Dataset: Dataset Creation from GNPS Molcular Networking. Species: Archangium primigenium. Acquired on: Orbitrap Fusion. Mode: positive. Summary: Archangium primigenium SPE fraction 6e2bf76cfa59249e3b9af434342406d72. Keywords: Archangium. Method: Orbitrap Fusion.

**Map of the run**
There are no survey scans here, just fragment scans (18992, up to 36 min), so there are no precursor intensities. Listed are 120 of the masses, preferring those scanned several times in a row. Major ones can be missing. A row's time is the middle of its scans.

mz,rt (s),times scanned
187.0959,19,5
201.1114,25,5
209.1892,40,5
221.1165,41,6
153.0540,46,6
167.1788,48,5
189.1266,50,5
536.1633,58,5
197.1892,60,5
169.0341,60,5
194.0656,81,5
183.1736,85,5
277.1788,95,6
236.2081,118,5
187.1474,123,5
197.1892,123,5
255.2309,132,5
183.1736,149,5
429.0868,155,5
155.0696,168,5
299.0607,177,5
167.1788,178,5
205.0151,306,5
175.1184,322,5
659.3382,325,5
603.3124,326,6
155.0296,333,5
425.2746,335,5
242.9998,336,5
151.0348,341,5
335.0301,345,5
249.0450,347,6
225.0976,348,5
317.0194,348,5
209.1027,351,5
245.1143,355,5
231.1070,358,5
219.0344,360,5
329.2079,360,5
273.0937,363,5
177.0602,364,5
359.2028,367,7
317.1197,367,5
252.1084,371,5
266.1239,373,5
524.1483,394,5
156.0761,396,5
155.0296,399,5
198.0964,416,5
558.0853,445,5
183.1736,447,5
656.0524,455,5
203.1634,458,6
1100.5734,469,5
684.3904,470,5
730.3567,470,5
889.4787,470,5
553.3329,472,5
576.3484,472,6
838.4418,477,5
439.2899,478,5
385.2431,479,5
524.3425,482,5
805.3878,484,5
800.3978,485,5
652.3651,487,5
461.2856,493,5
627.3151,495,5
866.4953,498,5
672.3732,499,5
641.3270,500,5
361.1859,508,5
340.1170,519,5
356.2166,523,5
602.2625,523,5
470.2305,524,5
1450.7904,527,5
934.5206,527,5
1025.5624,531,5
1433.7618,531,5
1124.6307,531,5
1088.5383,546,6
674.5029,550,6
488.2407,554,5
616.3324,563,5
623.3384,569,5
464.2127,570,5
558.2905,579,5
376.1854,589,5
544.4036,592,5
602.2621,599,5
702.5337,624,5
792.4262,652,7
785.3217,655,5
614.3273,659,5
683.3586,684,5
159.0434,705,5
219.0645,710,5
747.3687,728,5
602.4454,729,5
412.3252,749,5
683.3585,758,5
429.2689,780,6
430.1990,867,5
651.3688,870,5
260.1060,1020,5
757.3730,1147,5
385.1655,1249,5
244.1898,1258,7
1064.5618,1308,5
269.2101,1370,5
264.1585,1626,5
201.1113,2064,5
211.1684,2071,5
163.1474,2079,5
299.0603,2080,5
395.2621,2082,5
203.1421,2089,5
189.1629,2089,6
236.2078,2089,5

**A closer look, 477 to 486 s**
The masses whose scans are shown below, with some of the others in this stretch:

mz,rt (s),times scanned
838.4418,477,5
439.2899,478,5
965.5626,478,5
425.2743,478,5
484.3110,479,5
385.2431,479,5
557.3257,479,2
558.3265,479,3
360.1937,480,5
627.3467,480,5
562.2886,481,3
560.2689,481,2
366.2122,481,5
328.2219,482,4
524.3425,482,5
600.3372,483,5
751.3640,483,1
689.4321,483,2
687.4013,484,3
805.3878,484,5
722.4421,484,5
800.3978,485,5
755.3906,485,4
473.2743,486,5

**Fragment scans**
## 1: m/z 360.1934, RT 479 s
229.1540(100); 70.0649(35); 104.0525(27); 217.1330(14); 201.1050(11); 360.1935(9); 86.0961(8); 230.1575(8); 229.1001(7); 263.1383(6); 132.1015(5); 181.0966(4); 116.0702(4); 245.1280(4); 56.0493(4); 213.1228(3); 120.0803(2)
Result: Likely formula C16H29N3O4S ([M+H]+, ion C16H30N3O4S+). Confidence 0.89. Class: Carboxylic acids and derivatives.
Peak formulas, by exact mass:
- m/z 360.1935 C16H30N3O4S+ (precursor)
- m/z 263.1383 C14H19N2O3+
- m/z 229.1540 C11H21N2O3+
- m/z 229.1001 C10H17N2O2S+
- m/z 217.1330 C13H17N2O+
- m/z 201.1050 C9H17N2OS+
- m/z 181.0966 C9H13N2O2+
- m/z 132.1015 C6H14NO2+
- m/z 116.0702 C5H10NO2+
- m/z 104.0525 C4H10NS+
- m/z 86.0961 C5H12N+
- m/z 70.0649 C4H8N+
Possible structures for C16H29N3O4S [M+H]+ (probability):
- Met-Pro-Leu, CSCCC(N)C(=O)N1CCCC1C(=O)NC(CC(C)C)C(=O)O: 0.20
- Met-Pro-Ile, CCC(C)C(NC(=O)C1CCCN1C(=O)C(N)CCSC)C(=O)O: 0.17
- other: 0.63

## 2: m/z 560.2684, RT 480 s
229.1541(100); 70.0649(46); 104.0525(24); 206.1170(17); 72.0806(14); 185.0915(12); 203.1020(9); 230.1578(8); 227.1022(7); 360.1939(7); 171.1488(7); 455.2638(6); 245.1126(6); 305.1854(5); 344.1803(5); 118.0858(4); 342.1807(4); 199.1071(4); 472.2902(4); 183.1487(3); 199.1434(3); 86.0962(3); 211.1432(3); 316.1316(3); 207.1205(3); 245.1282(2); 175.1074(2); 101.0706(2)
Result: Fragments with one fitting formula: 171.1488 C9H19N2O+, 72.0806 C4H10N+, 70.0649 C4H8N+. Often a marker: 70.0649 (proline immonium); isomers are possible.

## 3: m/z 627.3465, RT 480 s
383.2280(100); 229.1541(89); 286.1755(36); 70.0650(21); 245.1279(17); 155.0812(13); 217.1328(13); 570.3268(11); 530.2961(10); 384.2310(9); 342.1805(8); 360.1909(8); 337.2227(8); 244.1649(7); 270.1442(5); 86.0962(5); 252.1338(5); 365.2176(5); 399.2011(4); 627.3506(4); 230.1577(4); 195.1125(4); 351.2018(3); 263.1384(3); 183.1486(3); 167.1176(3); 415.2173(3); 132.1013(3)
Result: Likely formula C32H46N6O7 ([M+H]+, ion C32H47N6O7+). Confidence 0.99. Class: Polypeptides.
Peak formulas, by exact mass:
- m/z 627.3506 C32H47N6O7+ (precursor)
- m/z 570.3268 C30H44N5O6+ loss of C2H3NO
- m/z 530.2961 C27H40N5O6+ loss of C5H7NO
- m/z 399.2011 C21H27N4O4+
- m/z 383.2280 C18H31N4O5+
- m/z 365.2176 C18H29N4O4+
- m/z 360.1909 C19H26N3O4+
- m/z 342.1805 C19H24N3O3+
- m/z 337.2227 C17H29N4O3+
- m/z 286.1755 C13H24N3O4+
- m/z 270.1442 C12H20N3O4+
- m/z 252.1338 C12H18N3O3+
- m/z 245.1279 C14H17N2O2+
- m/z 244.1649 C11H22N3O3+
- m/z 229.1541 C11H21N2O3+
- m/z 217.1328 C13H17N2O+
- m/z 155.0812 C7H11N2O2+
- m/z 86.0962 C5H12N+
- m/z 70.0650 C4H8N+
Possible structures for C32H46N6O7 [M+H]+ (probability):
- Isoleucine, L-prolyl-phenylalanyl-prolylglycyl-prolyl-, CCC(C)C(NC(=O)C1CCCN1C(=O)CNC(=O)C1CCCN1C(=O)C(Cc1ccccc1)NC(=O)C1CCCN1)C(=O)O: 0.44
- other: 0.56

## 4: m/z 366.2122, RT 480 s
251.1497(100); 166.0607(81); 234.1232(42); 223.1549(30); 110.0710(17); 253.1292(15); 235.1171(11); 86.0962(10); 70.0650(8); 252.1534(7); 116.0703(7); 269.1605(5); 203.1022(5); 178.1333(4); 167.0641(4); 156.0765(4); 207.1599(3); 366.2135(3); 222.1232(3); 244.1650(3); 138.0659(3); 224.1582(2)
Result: [M+H]+ of C17H27N5O4; a weak lead is CC(C)CC(N)C(=O)NC(Cc1cnc[nH]1)C(=O)N1CCCC1C(=O)O or something close to it. Confidence 0.52.
Peak formulas, by exact mass:
- m/z 366.2135 C17H28N5O4+ (precursor)
- m/z 269.1605 C12H21N4O3+ loss of C5H7NO
- m/z 253.1292 C11H17N4O3+
- m/z 251.1497 C12H19N4O2+
- m/z 234.1232 C12H16N3O2+
- m/z 223.1549 C11H19N4O+
- m/z 203.1022 C8H15N2O4+
- m/z 166.0607 C7H8N3O2+
- m/z 116.0703 C5H10NO2+
- m/z 110.0710 C5H8N3+
- m/z 86.0962 C5H12N+
- m/z 70.0650 C4H8N+
Possible structures for C17H27N5O4 [M+H]+ (probability):
- CC(C)CC(N)C(=O)NC(Cc1cnc[nH]1)C(=O)N1CCCC1C(=O)O: 0.22
- CCC(C)C(N)C(=O)NC(Cc1cnc[nH]1)C(=O)N1CCCC1C(=O)O: 0.17
- other: 0.61

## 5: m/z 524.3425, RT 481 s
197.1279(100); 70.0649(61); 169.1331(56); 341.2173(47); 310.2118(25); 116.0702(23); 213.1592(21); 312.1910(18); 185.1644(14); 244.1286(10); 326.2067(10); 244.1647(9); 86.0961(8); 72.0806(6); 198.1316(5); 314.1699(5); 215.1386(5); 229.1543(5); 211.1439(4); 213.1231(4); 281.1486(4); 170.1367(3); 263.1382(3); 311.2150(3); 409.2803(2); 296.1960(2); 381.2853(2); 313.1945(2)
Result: Likely formula C26H45N5O6 ([M+H]+, ion C26H46N5O6+). Confidence 0.96. Class: Polypeptides.
Peak formulas, by exact mass:
- m/z 341.2173 C16H29N4O4+
- m/z 326.2067 C16H28N3O4+
- m/z 314.1699 C14H24N3O5+
- m/z 312.1910 C15H26N3O4+
- m/z 310.2118 C16H28N3O3+
- m/z 244.1647 C11H22N3O3+
- m/z 244.1286 C10H18N3O4+
- m/z 229.1543 C11H21N2O3+
- m/z 215.1386 C10H19N2O3+
- m/z 213.1592 C11H21N2O2+
- m/z 213.1231 C10H17N2O3+
- m/z 211.1439 C11H19N2O2+
- m/z 197.1279 C10H17N2O2+
- m/z 185.1644 C10H21N2O+
- m/z 169.1331 C9H17N2O+
- m/z 116.0702 C5H10NO2+
- m/z 86.0961 C5H12N+
- m/z 72.0806 C4H10N+
- m/z 70.0649 C4H8N+
Possible structures for C26H45N5O6 [M+H]+ (probability):
- CC(C)CC(NC(=O)C(N)C(C)C)C(=O)N1CCCC1C(=O)NC(C(=O)N1CCCC1C(=O)O)C(C)C: 0.59
- CCC(C)C(NC(=O)C(N)C(C)C)C(=O)N1CCCC1C(=O)NC(C(=O)N1CCCC1C(=O)O)C(C)C (in silico): 0.03
- other: 0.38

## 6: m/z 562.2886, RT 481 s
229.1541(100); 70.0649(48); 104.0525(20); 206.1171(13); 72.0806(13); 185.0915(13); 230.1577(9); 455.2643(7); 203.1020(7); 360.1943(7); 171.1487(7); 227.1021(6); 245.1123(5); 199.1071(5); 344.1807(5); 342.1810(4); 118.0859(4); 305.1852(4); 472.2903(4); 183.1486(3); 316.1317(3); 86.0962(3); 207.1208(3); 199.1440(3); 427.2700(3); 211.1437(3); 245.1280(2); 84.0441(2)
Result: Likely formula C24H43N5O8S ([M+H]+, ion C24H44N5O8S+). Confidence 0.92.
Peak formulas, by exact mass:
- m/z 360.1943 C16H30N3O4S+
- m/z 344.1807 C15H26N3O6+
- m/z 245.1123 C10H17N2O5+
- m/z 229.1541 C11H21N2O3+
- m/z 227.1021 C10H15N2O4+
- m/z 206.1171 C12H16NO2+
- m/z 203.1020 C8H15N2O4+
- m/z 199.1071 C9H15N2O3+
- m/z 185.0915 C8H13N2O3+
- m/z 171.1487 C9H19N2O+
- m/z 118.0859 C5H12NO2+
- m/z 104.0525 C4H10NS+
- m/z 72.0806 C4H10N+
- m/z 70.0649 C4H8N+

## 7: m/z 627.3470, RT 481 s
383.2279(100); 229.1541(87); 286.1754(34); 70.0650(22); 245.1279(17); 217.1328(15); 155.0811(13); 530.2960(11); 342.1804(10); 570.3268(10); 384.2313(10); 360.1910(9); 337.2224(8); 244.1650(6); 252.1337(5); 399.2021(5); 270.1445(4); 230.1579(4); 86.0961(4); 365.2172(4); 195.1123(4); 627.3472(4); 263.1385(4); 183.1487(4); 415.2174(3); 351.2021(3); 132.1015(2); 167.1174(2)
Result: Likely formula C32H46N6O7 ([M+H]+, ion C32H47N6O7+). Confidence 0.99. Class: Polypeptides.
Peak formulas, by exact mass:
- m/z 627.3472 C32H47N6O7+ (precursor)
- m/z 570.3268 C30H44N5O6+ loss of C2H3NO
- m/z 530.2960 C27H40N5O6+ loss of C5H7NO
- m/z 399.2021 C21H27N4O4+
- m/z 383.2279 C18H31N4O5+
- m/z 365.2172 C18H29N4O4+
- m/z 360.1910 C19H26N3O4+
- m/z 342.1804 C19H24N3O3+
- m/z 337.2224 C17H29N4O3+
- m/z 286.1754 C13H24N3O4+
- m/z 270.1445 C12H20N3O4+
- m/z 252.1337 C12H18N3O3+
- m/z 245.1279 C14H17N2O2+
- m/z 244.1650 C11H22N3O3+
- m/z 229.1541 C11H21N2O3+
- m/z 217.1328 C13H17N2O+
- m/z 195.1123 C10H15N2O2+
- m/z 155.0811 C7H11N2O2+
- m/z 86.0961 C5H12N+
- m/z 70.0650 C4H8N+
Possible structures for C32H46N6O7 [M+H]+ (probability):
- Isoleucine, L-prolyl-phenylalanyl-prolylglycyl-prolyl-, CCC(C)C(NC(=O)C1CCCN1C(=O)CNC(=O)C1CCCN1C(=O)C(Cc1ccccc1)NC(=O)C1CCCN1)C(=O)O: 0.44
- other: 0.56

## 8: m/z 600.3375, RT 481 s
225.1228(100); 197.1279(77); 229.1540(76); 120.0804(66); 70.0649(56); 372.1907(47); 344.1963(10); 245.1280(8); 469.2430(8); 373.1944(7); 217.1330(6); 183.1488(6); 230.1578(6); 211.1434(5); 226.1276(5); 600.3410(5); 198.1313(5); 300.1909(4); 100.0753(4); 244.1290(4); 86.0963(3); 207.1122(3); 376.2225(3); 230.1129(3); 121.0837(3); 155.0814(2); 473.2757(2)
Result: Likely formula C31H45N5O7 ([M+H]+, ion C31H46N5O7+). Confidence 0.99.
Peak formulas, by exact mass:
- m/z 600.3410 C31H46N5O7+ (precursor)
- m/z 469.2430 C25H33N4O5+
- m/z 372.1907 C20H26N3O4+
- m/z 344.1963 C19H26N3O3+
- m/z 245.1280 C14H17N2O2+
- m/z 229.1540 C11H21N2O3+
- m/z 225.1228 C11H17N2O3+
- m/z 217.1330 C13H17N2O+
- m/z 211.1434 C11H19N2O2+
- m/z 197.1279 C10H17N2O2+
- m/z 183.1488 C10H19N2O+
- m/z 120.0804 C8H10N+
- m/z 70.0649 C4H8N+

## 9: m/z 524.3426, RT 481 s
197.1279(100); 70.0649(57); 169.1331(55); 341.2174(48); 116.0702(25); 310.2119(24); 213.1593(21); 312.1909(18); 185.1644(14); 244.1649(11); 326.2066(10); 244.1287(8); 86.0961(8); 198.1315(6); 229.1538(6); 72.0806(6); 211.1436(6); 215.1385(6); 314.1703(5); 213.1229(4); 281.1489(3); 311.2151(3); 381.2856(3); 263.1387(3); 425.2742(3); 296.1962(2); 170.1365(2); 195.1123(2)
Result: Likely formula C26H45N5O6 ([M+H]+, ion C26H46N5O6+). Confidence 0.96. Class: Polypeptides.
Peak formulas, by exact mass:
- m/z 341.2174 C16H29N4O4+
- m/z 326.2066 C16H28N3O4+
- m/z 314.1703 C14H24N3O5+
- m/z 312.1909 C15H26N3O4+
- m/z 310.2119 C16H28N3O3+
- m/z 244.1649 C11H22N3O3+
- m/z 244.1287 C10H18N3O4+
- m/z 229.1538 C11H21N2O3+
- m/z 215.1385 C10H19N2O3+
- m/z 213.1593 C11H21N2O2+
- m/z 211.1436 C11H19N2O2+
- m/z 197.1279 C10H17N2O2+
- m/z 185.1644 C10H21N2O+
- m/z 169.1331 C9H17N2O+
- m/z 116.0702 C5H10NO2+
- m/z 86.0961 C5H12N+
- m/z 72.0806 C4H10N+
- m/z 70.0649 C4H8N+
Possible structures for C26H45N5O6 [M+H]+ (probability):
- CC(C)CC(NC(=O)C(N)C(C)C)C(=O)N1CCCC1C(=O)NC(C(=O)N1CCCC1C(=O)O)C(C)C: 0.59
- CCC(C)C(NC(=O)C(N)C(C)C)C(=O)N1CCCC1C(=O)NC(C(=O)N1CCCC1C(=O)O)C(C)C (in silico): 0.03
- other: 0.38

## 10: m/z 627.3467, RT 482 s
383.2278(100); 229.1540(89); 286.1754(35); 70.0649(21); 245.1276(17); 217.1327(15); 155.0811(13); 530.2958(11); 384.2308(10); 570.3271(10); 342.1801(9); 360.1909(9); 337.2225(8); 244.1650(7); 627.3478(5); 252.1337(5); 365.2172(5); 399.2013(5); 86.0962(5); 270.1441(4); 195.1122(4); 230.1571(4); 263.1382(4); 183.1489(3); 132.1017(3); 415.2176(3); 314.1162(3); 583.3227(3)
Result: Likely formula C32H46N6O7 ([M+H]+, ion C32H47N6O7+). Confidence 0.99. Class: Polypeptides.
Peak formulas, by exact mass:
- m/z 627.3478 C32H47N6O7+ (precursor)
- m/z 570.3271 C30H44N5O6+ loss of C2H3NO
- m/z 530.2958 C27H40N5O6+ loss of C5H7NO
- m/z 399.2013 C21H27N4O4+
- m/z 383.2278 C18H31N4O5+
- m/z 365.2172 C18H29N4O4+
- m/z 360.1909 C19H26N3O4+
- m/z 342.1801 C19H24N3O3+
- m/z 337.2225 C17H29N4O3+
- m/z 286.1754 C13H24N3O4+
- m/z 270.1441 C12H20N3O4+
- m/z 252.1337 C12H18N3O3+
- m/z 245.1276 C14H17N2O2+
- m/z 244.1650 C11H22N3O3+
- m/z 229.1540 C11H21N2O3+
- m/z 217.1327 C13H17N2O+
- m/z 155.0811 C7H11N2O2+
- m/z 86.0962 C5H12N+
- m/z 70.0649 C4H8N+
Possible structures for C32H46N6O7 [M+H]+ (probability):
- Isoleucine, L-prolyl-phenylalanyl-prolylglycyl-prolyl-, CCC(C)C(NC(=O)C1CCCN1C(=O)CNC(=O)C1CCCN1C(=O)C(Cc1ccccc1)NC(=O)C1CCCN1)C(=O)O: 0.44
- other: 0.56

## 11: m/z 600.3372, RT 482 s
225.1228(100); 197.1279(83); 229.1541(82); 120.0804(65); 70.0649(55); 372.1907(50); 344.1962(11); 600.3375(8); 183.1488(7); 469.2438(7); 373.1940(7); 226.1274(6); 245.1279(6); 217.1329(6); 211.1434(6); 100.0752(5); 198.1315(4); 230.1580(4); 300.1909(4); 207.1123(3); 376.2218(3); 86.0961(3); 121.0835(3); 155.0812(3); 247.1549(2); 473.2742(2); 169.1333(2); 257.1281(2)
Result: Likely formula C31H45N5O7 ([M+H]+, ion C31H46N5O7+). Confidence 0.99.
Peak formulas, by exact mass:
- m/z 600.3375 C31H46N5O7+ (precursor)
- m/z 469.2438 C25H33N4O5+
- m/z 372.1907 C20H26N3O4+
- m/z 344.1962 C19H26N3O3+
- m/z 300.1909 C14H26N3O4+
- m/z 245.1279 C14H17N2O2+
- m/z 229.1541 C11H21N2O3+
- m/z 225.1228 C11H17N2O3+
- m/z 217.1329 C13H17N2O+
- m/z 211.1434 C11H19N2O2+
- m/z 197.1279 C10H17N2O2+
- m/z 183.1488 C10H19N2O+
- m/z 120.0804 C8H10N+
- m/z 100.0752 C5H10NO+
- m/z 70.0649 C4H8N+

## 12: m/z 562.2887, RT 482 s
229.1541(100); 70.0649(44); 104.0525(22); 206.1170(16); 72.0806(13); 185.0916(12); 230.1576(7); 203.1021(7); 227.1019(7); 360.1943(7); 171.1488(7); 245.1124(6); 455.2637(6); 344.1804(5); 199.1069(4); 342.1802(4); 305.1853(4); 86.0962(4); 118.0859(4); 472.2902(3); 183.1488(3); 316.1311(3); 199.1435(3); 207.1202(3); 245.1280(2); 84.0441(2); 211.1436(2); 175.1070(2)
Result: Likely formula C24H43N5O8S ([M+H]+, ion C24H44N5O8S+). Confidence 0.92.
Peak formulas, by exact mass:
- m/z 360.1943 C16H30N3O4S+
- m/z 344.1804 C15H26N3O6+
- m/z 342.1802 C11H28N5O5S+
- m/z 305.1853 C17H25N2O3+
- m/z 245.1124 C10H17N2O5+
- m/z 229.1541 C11H21N2O3+
- m/z 227.1019 C10H15N2O4+
- m/z 206.1170 C12H16NO2+
- m/z 203.1021 C8H15N2O4+
- m/z 199.1069 C9H15N2O3+
- m/z 185.0916 C8H13N2O3+
- m/z 171.1488 C9H19N2O+
- m/z 104.0525 C4H10NS+
- m/z 72.0806 C4H10N+
- m/z 70.0649 C4H8N+

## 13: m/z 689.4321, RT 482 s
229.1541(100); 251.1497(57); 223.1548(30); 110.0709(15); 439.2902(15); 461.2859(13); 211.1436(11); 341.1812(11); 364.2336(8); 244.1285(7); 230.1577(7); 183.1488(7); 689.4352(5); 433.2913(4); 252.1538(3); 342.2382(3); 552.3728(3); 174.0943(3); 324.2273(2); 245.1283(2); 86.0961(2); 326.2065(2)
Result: [M+H]+ of C34H56N8O7; a weak lead is CC(C)CC(NC(=O)C1CCCN1C(=O)C(CC(C)C)NC(=O)C1CCCN1C(=O)C(CC(C)C)NC(=O)C(N)Cc1cnc[nH]1)C(=O)O or something close to it. Confidence 0.51.
Peak formulas, by exact mass:
- m/z 689.4352 C34H57N8O7+ (precursor)
- m/z 461.2859 C23H37N6O4+
- m/z 364.2336 C18H30N5O3+
- m/z 251.1497 C12H19N4O2+
- m/z 244.1285 C10H18N3O4+
- m/z 229.1541 C11H21N2O3+
- m/z 223.1548 C11H19N4O+
- m/z 211.1436 C11H19N2O2+
- m/z 183.1488 C10H19N2O+
- m/z 110.0709 C5H8N3+
Possible structures for C34H56N8O7 [M+H]+ (probability):
- CC(C)CC(NC(=O)C1CCCN1C(=O)C(CC(C)C)NC(=O)C1CCCN1C(=O)C(CC(C)C)NC(=O)C(N)Cc1cnc[nH]1)C(=O)O: 0.31
- CC(C)CC(N)C(=O)NC(Cc1cnc[nH]1)C(=O)NC(CC(C)C)C(=O)N1CCCC1C(=O)NC(CC(C)C)C(=O)N1CCCC1C(=O)O: 0.04
- other: 0.65

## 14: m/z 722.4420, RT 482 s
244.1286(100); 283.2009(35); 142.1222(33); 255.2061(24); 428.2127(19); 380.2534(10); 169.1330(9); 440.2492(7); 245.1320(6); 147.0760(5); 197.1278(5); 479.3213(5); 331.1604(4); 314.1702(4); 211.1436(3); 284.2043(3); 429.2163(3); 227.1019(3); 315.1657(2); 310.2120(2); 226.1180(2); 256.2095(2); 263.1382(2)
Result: Fragments with one fitting formula: 169.1330 C9H17N2O+, 147.0760 C5H11N2O3+, 142.1222 C8H16NO+.

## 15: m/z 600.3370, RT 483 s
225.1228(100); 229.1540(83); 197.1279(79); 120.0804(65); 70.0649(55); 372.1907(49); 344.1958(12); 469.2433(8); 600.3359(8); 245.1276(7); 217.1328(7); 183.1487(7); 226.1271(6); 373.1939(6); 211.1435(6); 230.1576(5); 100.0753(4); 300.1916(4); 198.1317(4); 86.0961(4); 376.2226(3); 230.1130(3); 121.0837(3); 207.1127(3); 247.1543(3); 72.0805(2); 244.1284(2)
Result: Likely formula C31H45N5O7 ([M+H]+, ion C31H46N5O7+). Confidence 0.99.
Peak formulas, by exact mass:
- m/z 600.3359 C31H46N5O7+ (precursor)
- m/z 469.2433 C25H33N4O5+
- m/z 372.1907 C20H26N3O4+
- m/z 344.1958 C19H26N3O3+
- m/z 245.1276 C14H17N2O2+
- m/z 229.1540 C11H21N2O3+
- m/z 225.1228 C11H17N2O3+
- m/z 217.1328 C13H17N2O+
- m/z 211.1435 C11H19N2O2+
- m/z 197.1279 C10H17N2O2+
- m/z 183.1487 C10H19N2O+
- m/z 120.0804 C8H10N+
- m/z 100.0753 C5H10NO+
- m/z 70.0649 C4H8N+

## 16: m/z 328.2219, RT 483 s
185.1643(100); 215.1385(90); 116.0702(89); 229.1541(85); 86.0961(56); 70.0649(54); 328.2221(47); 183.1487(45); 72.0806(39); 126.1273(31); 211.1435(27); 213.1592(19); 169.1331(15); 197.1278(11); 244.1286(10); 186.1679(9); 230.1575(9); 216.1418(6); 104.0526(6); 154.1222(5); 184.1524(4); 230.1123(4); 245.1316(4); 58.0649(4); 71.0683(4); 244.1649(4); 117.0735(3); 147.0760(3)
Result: Likely formula C16H29N3O4 ([M+H]+, ion C16H30N3O4+). Confidence 0.95. Class: Carboxylic acids and derivatives.
Peak formulas, by exact mass:
- m/z 328.2221 C16H30N3O4+ (precursor)
- m/z 244.1286 C10H18N3O4+ loss of C6H12
- m/z 230.1123 C9H16N3O4+ loss of C7H14
- m/z 229.1541 C11H21N2O3+ loss of C5H9NO
- m/z 215.1385 C10H19N2O3+
- m/z 213.1592 C11H21N2O2+
- m/z 211.1435 C11H19N2O2+
- m/z 197.1278 C10H17N2O2+
- m/z 185.1643 C10H21N2O+
- m/z 183.1487 C10H19N2O+
- m/z 169.1331 C9H17N2O+
- m/z 154.1222 C9H16NO+
- m/z 126.1273 C8H16N+
- m/z 116.0702 C5H10NO2+
- m/z 86.0961 C5H12N+
- m/z 72.0806 C4H10N+
- m/z 70.0649 C4H8N+
Possible structures for C16H29N3O4 [M+H]+ (probability):
- Ile-Val-Pro, CCC(C)C(N)C(=O)NC(C(=O)N1CCCC1C(=O)O)C(C)C: 0.14
- Leu-Val-Pro, CC(C)CC(N)C(=O)NC(C(=O)N1CCCC1C(=O)O)C(C)C: 0.06
- Val-Ile-Pro, CCC(C)C(NC(=O)C(N)C(C)C)C(=O)N1CCCC1C(=O)O: 0.06
- other: 0.74

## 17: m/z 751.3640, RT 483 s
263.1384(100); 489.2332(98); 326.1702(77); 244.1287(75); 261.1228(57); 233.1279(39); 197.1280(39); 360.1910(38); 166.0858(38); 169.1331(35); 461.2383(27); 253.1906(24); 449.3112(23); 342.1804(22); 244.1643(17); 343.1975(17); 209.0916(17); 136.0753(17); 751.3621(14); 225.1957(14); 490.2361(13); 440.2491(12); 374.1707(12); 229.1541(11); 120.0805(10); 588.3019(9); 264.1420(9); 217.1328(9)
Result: Likely CC(C)C(NC(=O)C1CCCN1C(=O)C(N)Cc1ccc(O)cc1)C(=O)NC(CCC(=O)O)C(=O)N1CCCC1C(=O)NC(Cc1ccccc1)C(=O)O or a close isomer (C38H50N6O10, [M+H]+). Confidence 0.76. Class: Carboxylic acids and derivatives.
Peak formulas, by exact mass:
- m/z 751.3621 C38H51N6O10+ (precursor)
- m/z 489.2332 C24H33N4O7+
- m/z 461.2383 C23H33N4O6+
- m/z 449.3112 C24H41N4O4+
- m/z 440.2491 C20H34N5O6+
- m/z 360.1910 C19H26N3O4+
- m/z 343.1975 C17H29NO6+•
- m/z 342.1804 C19H24N3O3+
- m/z 326.1702 C15H24N3O5+
- m/z 263.1384 C14H19N2O3+
- m/z 261.1228 C14H17N2O3+
- m/z 253.1906 C14H25N2O2+
- m/z 244.1643 C11H22N3O3+
- m/z 244.1287 C10H18N3O4+
- m/z 233.1279 C13H17N2O2+
- m/z 229.1541 C11H21N2O3+
- m/z 225.1957 C13H25N2O+
- m/z 217.1328 C13H17N2O+
- m/z 209.0916 C10H13N2O3+
- m/z 197.1280 C10H17N2O2+
- m/z 169.1331 C9H17N2O+
- m/z 166.0858 C9H12NO2+
- m/z 136.0753 C8H10NO+
- m/z 120.0805 C8H10N+

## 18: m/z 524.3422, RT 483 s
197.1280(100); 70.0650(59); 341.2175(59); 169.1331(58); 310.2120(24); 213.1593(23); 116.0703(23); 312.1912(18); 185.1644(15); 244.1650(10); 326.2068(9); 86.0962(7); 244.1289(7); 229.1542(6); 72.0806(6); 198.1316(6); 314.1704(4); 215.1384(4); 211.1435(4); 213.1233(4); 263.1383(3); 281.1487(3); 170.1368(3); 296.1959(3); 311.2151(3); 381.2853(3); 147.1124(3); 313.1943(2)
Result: [M+H]+ of C26H45N5O6; a weak lead is CC(C)CC(NC(=O)C(N)C(C)C)C(=O)N1CCCC1C(=O)NC(C(=O)N1CCCC1C(=O)O)C(C)C or something close to it. Confidence 0.51. Class: Polypeptides.
Peak formulas, by exact mass:
- m/z 341.2175 C16H29N4O4+
- m/z 326.2068 C16H28N3O4+
- m/z 314.1704 C14H24N3O5+
- m/z 312.1912 C15H26N3O4+
- m/z 310.2120 C16H28N3O3+
- m/z 244.1650 C11H22N3O3+
- m/z 244.1289 C10H18N3O4+
- m/z 229.1542 C11H21N2O3+
- m/z 215.1384 C10H19N2O3+
- m/z 213.1593 C11H21N2O2+
- m/z 211.1435 C11H19N2O2+
- m/z 197.1280 C10H17N2O2+
- m/z 185.1644 C10H21N2O+
- m/z 169.1331 C9H17N2O+
- m/z 116.0703 C5H10NO2+
- m/z 86.0962 C5H12N+
- m/z 72.0806 C4H10N+
- m/z 70.0650 C4H8N+

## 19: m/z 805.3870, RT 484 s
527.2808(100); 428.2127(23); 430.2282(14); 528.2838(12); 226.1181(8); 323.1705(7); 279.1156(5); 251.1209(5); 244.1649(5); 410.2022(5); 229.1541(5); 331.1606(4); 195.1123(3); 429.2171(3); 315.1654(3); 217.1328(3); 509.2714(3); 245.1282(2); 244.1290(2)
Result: Likely formula C37H56N8O10S ([M+H]+, ion C37H57N8O10S+). Confidence 0.83.
Peak formulas, by exact mass:
- m/z 410.2022 C18H28N5O6+
- m/z 323.1705 C15H23N4O4+
- m/z 244.1649 C11H22N3O3+
- m/z 229.1541 C11H21N2O3+
- m/z 226.1181 C10H16N3O3+
Possible structures for C37H56N8O10S [M+H]+ (probability):
- CSCCC(N)C(=O)NC(Cc1ccccc1)C(=O)N1CCCC1C(=O)N1CCCC1C(=O)NC(CCC(N)=O)C(=O)NC(CO)C(=O)NC(C(=O)O)C(C)C (in silico): 0.21
- other: 0.79

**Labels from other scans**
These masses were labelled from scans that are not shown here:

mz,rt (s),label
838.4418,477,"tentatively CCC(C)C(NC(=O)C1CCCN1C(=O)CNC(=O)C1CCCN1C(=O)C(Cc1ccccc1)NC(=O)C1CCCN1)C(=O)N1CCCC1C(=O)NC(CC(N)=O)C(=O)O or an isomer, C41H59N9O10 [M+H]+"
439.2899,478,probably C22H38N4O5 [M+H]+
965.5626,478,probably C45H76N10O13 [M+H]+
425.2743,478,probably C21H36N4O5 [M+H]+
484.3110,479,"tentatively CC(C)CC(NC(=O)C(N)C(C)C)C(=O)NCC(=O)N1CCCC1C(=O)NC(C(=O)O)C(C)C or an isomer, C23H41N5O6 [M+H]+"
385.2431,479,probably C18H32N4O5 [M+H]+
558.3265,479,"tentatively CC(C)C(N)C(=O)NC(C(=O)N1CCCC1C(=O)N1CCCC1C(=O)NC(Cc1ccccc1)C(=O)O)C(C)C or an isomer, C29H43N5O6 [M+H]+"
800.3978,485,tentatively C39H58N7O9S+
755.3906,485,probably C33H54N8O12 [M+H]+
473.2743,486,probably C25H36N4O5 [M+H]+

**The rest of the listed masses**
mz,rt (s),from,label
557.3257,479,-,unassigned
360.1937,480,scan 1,probably C16H29N3O4S [M+H]+
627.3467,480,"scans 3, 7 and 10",probably C32H46N6O7 [M+H]+
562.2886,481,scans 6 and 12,probably C24H43N5O8S [M+H]+
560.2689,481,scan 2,unassigned
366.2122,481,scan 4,"tentatively CC(C)CC(N)C(=O)NC(Cc1cnc[nH]1)C(=O)N1CCCC1C(=O)O or an isomer, C17H27N5O4 [M+H]+"
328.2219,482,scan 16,probably C16H29N3O4 [M+H]+
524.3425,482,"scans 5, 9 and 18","tentatively CC(C)CC(NC(=O)C(N)C(C)C)C(=O)N1CCCC1C(=O)NC(C(=O)N1CCCC1C(=O)O)C(C)C or an isomer, C26H45N5O6 [M+H]+"
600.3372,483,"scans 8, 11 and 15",probably C31H45N5O7 [M+H]+
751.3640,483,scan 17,"likely CC(C)C(NC(=O)C1CCCN1C(=O)C(N)Cc1ccc(O)cc1)C(=O)NC(CCC(=O)O)C(=O)N1CCCC1C(=O)NC(Cc1ccccc1)C(=O)O or an isomer, C38H50N6O10 [M+H]+"
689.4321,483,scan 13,"tentatively CC(C)CC(NC(=O)C1CCCN1C(=O)C(CC(C)C)NC(=O)C1CCCN1C(=O)C(CC(C)C)NC(=O)C(N)Cc1cnc[nH]1)C(=O)O or an isomer, C34H56N8O7 [M+H]+"
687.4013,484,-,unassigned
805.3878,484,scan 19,probably C37H56N8O10S [M+H]+
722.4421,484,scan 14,unassigned